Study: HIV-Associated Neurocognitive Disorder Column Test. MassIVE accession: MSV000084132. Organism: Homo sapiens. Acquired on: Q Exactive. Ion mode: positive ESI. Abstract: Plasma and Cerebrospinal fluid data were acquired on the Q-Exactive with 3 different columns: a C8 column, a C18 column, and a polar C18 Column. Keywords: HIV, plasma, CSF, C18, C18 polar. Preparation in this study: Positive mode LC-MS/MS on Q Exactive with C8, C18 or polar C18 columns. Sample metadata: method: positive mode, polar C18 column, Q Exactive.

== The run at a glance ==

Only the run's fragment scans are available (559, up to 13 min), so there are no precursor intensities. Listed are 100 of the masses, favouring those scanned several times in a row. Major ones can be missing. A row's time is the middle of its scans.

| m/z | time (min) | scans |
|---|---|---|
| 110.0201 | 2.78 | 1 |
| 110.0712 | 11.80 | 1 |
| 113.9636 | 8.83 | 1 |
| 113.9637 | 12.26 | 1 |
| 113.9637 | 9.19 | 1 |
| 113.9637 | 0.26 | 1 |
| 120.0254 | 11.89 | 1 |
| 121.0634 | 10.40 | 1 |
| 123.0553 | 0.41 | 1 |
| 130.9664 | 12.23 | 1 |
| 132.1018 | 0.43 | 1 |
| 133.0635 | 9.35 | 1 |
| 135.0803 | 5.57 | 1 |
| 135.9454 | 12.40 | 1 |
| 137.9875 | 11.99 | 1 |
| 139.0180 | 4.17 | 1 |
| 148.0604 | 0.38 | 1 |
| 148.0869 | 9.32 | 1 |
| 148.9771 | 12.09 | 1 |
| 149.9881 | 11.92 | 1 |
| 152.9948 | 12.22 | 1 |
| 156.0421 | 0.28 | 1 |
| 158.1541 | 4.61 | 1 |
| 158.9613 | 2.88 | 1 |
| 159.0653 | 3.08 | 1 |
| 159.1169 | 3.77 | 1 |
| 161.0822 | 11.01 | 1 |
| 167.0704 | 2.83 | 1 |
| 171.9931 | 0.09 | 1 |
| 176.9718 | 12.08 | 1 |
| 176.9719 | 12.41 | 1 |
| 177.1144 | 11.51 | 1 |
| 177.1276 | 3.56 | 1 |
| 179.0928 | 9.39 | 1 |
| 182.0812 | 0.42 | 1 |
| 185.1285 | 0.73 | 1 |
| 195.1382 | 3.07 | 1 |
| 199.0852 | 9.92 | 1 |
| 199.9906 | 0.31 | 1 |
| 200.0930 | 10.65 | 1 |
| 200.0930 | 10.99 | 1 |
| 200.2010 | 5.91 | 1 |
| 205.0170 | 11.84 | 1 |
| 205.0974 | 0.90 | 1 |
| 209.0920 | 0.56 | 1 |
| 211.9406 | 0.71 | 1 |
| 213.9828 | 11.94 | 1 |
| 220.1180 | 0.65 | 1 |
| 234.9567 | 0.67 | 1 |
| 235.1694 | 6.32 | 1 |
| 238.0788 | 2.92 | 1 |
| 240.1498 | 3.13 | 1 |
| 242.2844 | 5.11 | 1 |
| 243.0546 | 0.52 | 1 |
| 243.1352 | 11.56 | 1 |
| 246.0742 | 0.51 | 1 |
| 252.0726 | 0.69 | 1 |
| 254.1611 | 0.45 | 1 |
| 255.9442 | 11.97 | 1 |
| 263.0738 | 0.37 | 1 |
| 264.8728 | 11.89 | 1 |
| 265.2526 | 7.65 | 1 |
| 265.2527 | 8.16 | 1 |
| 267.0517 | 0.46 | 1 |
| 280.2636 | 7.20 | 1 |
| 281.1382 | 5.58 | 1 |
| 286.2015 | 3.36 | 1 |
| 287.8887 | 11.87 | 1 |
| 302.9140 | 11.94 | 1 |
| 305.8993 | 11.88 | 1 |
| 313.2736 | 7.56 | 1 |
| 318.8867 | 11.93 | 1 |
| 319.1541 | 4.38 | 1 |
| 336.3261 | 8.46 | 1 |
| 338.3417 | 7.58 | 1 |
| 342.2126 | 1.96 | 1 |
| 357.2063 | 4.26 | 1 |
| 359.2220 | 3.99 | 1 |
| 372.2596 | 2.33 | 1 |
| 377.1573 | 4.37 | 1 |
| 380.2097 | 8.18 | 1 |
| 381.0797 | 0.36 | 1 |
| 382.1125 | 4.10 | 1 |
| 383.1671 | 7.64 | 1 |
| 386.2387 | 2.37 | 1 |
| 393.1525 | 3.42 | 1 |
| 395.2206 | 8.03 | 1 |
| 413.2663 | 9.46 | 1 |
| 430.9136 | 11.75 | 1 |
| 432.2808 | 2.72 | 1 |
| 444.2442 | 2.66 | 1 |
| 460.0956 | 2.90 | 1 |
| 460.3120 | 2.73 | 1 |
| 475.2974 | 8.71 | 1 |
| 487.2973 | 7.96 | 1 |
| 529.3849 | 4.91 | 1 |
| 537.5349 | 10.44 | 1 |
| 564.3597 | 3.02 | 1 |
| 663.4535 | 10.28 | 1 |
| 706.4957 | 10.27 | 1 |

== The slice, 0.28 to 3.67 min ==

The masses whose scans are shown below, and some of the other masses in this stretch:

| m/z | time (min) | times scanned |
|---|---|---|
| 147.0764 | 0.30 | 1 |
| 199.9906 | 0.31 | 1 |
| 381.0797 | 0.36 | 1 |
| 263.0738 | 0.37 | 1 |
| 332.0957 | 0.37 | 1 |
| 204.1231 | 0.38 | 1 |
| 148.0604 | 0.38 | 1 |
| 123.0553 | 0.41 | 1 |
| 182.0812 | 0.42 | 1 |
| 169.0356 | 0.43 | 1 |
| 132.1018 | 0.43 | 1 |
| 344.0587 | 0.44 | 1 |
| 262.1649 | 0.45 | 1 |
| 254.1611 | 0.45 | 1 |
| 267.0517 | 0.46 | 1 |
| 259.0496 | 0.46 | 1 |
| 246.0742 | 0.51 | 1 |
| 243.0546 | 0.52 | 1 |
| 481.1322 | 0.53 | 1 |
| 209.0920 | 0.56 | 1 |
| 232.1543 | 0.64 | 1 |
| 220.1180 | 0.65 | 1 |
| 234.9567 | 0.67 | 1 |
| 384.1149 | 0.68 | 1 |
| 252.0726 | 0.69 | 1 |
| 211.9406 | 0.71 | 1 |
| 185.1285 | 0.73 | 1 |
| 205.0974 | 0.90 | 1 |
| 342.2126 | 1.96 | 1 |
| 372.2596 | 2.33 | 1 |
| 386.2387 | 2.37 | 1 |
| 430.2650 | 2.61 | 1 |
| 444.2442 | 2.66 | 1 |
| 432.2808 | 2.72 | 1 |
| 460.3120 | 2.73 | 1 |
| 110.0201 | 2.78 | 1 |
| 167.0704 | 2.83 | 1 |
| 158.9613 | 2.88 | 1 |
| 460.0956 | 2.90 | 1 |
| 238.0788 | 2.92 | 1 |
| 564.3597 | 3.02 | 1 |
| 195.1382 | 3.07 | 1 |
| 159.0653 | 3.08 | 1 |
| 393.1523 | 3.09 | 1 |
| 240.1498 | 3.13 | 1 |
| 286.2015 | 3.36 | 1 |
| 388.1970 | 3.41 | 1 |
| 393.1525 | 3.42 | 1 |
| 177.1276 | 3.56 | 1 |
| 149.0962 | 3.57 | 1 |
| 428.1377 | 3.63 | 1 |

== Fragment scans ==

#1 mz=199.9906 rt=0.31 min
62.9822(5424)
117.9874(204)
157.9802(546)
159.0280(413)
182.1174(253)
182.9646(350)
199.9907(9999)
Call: Reads as inorganic or metal-containing ion. (p = 0.80)

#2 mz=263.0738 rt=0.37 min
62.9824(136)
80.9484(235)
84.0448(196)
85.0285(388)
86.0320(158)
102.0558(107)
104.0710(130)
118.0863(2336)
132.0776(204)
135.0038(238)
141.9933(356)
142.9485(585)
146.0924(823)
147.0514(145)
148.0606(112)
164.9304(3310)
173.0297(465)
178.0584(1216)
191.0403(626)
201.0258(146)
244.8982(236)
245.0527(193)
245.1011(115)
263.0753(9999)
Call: Low-mass fragments fit 85.0285 C4H5O2+, 84.0448 C4H6NO+.

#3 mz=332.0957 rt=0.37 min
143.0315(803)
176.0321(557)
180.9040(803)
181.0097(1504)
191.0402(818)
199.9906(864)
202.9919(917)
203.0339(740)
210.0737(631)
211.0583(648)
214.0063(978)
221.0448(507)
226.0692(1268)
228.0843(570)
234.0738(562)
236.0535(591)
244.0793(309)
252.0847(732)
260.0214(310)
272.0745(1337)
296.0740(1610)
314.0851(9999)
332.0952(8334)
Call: [M+Na]+ of C11H19NO9. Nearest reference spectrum N-acetylneuraminate, CC(=O)NC1C(O)CC(O)(C(=O)O)OC1C(O)C(O)CO; the fit is partial, so an isomer is as likely.

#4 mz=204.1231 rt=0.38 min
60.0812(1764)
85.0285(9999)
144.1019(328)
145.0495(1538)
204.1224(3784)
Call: Ion formula C9H18NO4+; adduct and structure open. (p = 1.00) Class: Carboxylic acids and derivatives.

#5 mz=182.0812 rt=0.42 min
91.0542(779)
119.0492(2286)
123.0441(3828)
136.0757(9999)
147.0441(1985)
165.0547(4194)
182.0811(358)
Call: C9H11NO3, seen as [M+H]+. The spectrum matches Tyrosine, NC(Cc1ccc(O)cc1)C(=O)O (MSI level 2). A positional isomer or stereoisomer could give the same spectrum.

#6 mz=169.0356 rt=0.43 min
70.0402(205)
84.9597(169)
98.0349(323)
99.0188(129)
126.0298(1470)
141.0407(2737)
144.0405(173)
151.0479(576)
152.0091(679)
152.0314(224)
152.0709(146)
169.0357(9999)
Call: Neutral formula C5H4N4O3 ([M+H]+); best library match Uric acid, SMILES [nH]1c(=O)[nH]c2c(=O)[nH]c(=O)[nH]c12.

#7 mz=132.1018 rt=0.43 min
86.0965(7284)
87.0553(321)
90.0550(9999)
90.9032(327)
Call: Likely formula C6H13NO2 ([M+H]+, ion C6H14NO2+). (p = 0.97).
Structure candidates for C6H13NO2 [M+H]+, most likely first:
- 0.05 2-(propan-2-ylamino)propanoic acid, CC(C)NC(C)C(=O)O
- 0.05 Leucine, CC(C)CC(N)C(=O)O
- 0.90 none of these

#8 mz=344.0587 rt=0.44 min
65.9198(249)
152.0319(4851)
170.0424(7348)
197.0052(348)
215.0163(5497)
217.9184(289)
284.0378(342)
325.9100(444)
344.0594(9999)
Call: Likely formula C11H15NO10 ([M+Na]+, ion C11H15NNaO10+). (p = 0.97). Class: Carboxylic acids and derivatives.
Structure candidates for C11H15NO10 [M+Na]+, most likely first:
- 0.16 O=C(O)CCC(NC(=O)CC(O)(CC(=O)O)C(=O)O)C(=O)O
- 0.05 O=C(O)CCC(NC(=O)C(O)(CC(=O)O)CC(=O)O)C(=O)O
- 0.05 NC(CCC(=O)OC(CC(=O)O)(CC(=O)O)C(=O)O)C(=O)O
- 0.04 NC(CCC(=O)O)C(=O)OC(CC(=O)O)(CC(=O)O)C(=O)O
- 0.70 none of these

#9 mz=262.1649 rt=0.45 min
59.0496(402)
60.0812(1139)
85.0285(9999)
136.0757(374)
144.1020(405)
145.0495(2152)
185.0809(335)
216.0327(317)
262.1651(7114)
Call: CAR 5:0;O, C12H23NO5, [M+H]+; acylcarnitine by its class-specific fragments.

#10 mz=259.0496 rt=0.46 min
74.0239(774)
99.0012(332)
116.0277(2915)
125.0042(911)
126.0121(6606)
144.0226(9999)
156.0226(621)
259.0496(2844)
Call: Likely formula C8H10N4O4S ([M+H]+, ion C8H11N4O4S+). (p = 0.95).
Structure candidates for C8H10N4O4S [M+H]+, most likely first:
- 0.20 CON=C(C(=O)NCC(=O)O)c1csc(N)n1 (in silico)
- 0.04 Nc1nc(C(C=O)=NOCC(N)C(=O)O)cs1
- 0.76 none of these

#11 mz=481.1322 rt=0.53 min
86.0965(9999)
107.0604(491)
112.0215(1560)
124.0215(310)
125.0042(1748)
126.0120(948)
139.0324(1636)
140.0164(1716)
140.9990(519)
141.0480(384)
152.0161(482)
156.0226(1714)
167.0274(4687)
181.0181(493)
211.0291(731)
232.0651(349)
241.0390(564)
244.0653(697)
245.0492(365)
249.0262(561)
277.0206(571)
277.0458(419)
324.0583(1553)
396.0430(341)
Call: Ion formula C19H25N6O5S2+; adduct and structure open. (p = 1.00)

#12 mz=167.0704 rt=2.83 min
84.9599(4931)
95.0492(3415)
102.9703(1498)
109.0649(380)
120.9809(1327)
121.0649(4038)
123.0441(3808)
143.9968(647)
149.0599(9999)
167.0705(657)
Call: Neutral losses: H2O to 149.0599, CH2O2 to 121.0649. Likely formula C9H10O3 ([M+H]+, ion C9H11O3+). (p = 0.88).
Structure candidates for C9H10O3 [M+H]+, most likely first:
- 0.42 2-(4-methoxyphenoxy)acetaldehyde, COc1ccc(OCC=O)cc1
- 0.58 none of these

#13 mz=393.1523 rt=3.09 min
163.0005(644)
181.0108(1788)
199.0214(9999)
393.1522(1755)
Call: Likely formula C18H26O8 ([M+Na]+, ion C18H26NaO8+). (p = 0.99).
Structure candidates for C18H26O8 [M+Na]+, most likely first:
- 0.11 CC(C)c1cc(OC2OC(C(=O)O)C(O)C(O)C2O)cc(C(C)C)c1O
- 0.89 none of these

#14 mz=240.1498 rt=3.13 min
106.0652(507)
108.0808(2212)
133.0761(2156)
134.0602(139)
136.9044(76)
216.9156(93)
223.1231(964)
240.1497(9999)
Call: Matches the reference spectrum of Ditolylguanidine. Formula C15H17N3, ion [M+H]+, structure Cc1ccccc1N=C(N)Nc1ccccc1C.

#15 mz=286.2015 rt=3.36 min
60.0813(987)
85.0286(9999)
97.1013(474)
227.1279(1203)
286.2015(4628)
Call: Ion formula C15H28NO4+; adduct and structure open. (p = 1.00)

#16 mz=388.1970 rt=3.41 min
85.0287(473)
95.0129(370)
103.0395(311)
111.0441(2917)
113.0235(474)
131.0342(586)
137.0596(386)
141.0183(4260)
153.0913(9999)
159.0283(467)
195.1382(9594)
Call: Likely formula C18H26O8 ([M+NH4]+, ion C18H30NO8+). (p = 0.98).
Structure candidates for C18H26O8 [M+NH4]+, most likely first:
- 0.09 CC(C)c1cc(O)cc(C(C)C)c1OC1OC(C(=O)O)C(O)C(O)C1O (in silico)
- 0.08 CC(C)c1cc(OC2OC(C(=O)O)C(O)C(O)C2O)cc(C(C)C)c1O
- 0.83 none of these

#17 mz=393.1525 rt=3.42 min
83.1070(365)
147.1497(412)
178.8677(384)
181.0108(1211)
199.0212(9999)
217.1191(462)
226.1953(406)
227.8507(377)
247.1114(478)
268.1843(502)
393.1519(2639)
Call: Comes out with scan 16, and together they fit one molecule, C18H26O8, as [M+NH4]+ there and [M+Na]+ here. So this ion is probably C18H26NaO8+.

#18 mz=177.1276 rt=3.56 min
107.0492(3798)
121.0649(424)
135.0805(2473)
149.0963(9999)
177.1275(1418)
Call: Ion formula C12H17O+; adduct and structure open. (p = 1.00)

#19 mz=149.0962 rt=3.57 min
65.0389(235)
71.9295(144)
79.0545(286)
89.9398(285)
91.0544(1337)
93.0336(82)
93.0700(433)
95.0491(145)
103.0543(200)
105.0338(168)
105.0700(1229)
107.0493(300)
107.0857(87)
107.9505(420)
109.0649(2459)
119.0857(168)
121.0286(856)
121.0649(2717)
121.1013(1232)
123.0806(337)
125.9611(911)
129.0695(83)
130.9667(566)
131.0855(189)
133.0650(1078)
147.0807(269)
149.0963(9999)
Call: Ion formula C10H13O+; adduct and structure open. (p = 1.00)

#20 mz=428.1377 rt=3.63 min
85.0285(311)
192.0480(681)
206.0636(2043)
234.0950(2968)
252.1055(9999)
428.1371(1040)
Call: Best ion formula, uncertain: C19H26NO8S+. (p = 0.70)

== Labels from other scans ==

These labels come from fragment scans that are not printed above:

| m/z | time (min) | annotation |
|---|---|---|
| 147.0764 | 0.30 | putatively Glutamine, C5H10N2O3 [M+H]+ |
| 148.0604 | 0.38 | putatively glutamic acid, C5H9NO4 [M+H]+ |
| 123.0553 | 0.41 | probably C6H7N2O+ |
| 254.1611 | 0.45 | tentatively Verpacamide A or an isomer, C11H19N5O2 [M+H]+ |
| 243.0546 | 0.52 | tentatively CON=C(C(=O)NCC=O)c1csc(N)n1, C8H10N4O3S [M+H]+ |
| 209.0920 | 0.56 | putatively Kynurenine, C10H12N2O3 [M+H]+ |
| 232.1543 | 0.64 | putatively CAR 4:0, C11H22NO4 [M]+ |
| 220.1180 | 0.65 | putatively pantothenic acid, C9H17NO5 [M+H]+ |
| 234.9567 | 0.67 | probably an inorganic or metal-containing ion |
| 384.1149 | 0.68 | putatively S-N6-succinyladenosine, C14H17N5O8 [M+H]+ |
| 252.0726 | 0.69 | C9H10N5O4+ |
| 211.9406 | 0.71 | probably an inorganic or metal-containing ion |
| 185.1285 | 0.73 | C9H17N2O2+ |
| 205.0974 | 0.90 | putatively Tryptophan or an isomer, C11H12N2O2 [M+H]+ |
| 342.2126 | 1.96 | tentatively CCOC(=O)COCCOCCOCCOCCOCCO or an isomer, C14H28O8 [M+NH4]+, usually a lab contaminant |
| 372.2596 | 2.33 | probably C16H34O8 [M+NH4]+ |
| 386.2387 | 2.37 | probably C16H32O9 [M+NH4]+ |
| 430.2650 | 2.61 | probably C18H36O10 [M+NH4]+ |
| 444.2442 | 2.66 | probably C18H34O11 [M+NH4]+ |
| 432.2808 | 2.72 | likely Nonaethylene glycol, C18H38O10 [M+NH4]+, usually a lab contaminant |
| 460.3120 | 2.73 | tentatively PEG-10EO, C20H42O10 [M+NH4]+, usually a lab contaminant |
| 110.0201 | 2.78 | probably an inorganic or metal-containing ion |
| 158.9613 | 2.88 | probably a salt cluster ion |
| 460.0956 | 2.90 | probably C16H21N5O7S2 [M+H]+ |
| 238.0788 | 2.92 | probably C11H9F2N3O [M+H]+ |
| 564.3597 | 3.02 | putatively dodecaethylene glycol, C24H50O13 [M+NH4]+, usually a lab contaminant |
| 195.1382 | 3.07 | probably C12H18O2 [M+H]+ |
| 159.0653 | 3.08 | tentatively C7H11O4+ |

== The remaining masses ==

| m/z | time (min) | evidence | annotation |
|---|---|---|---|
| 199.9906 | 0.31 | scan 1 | probably an inorganic or metal-containing ion |
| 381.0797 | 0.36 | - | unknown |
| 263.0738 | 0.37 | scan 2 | unknown |
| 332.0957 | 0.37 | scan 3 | tentatively N-acetylneuraminate or an isomer, C11H19NO9 [M+Na]+ |
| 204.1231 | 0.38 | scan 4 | C9H18NO4+ |
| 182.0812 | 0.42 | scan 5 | putatively Tyrosine, C9H11NO3 [M+H]+ |
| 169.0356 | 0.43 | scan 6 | putatively Uric acid, C5H4N4O3 [M+H]+ |
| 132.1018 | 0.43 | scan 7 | probably C6H13NO2 [M+H]+ |
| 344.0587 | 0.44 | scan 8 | probably C11H15NO10 [M+Na]+ |
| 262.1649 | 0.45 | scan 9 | CAR 5:0;O, C12H23NO5 [M+H]+ |
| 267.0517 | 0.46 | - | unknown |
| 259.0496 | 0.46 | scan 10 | probably C8H10N4O4S [M+H]+ |
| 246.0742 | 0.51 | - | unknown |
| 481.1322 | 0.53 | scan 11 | C19H25N6O5S2+ |
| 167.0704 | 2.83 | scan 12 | probably C9H10O3 [M+H]+ |
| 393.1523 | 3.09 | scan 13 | probably C18H26O8 [M+Na]+ |
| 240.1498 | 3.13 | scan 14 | putatively Ditolylguanidine, C15H17N3 [M+H]+, usually a lab contaminant |
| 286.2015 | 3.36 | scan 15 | C15H28NO4+ |
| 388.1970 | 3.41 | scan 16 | probably C18H26O8 [M+NH4]+ |
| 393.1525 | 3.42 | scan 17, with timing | probably [M+Na]+ of the molecule that gives 388.1970 (C18H26O8) |
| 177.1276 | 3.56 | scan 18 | C12H17O+ |
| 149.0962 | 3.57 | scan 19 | C10H13O+ |
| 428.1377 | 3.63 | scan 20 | tentatively C19H26NO8S+ |

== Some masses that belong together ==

- At 3.41 min, 2 masses probably come from one molecule, C18H26O8: 388.1970 [M+NH4]+ and 393.1525 [M+Na]+.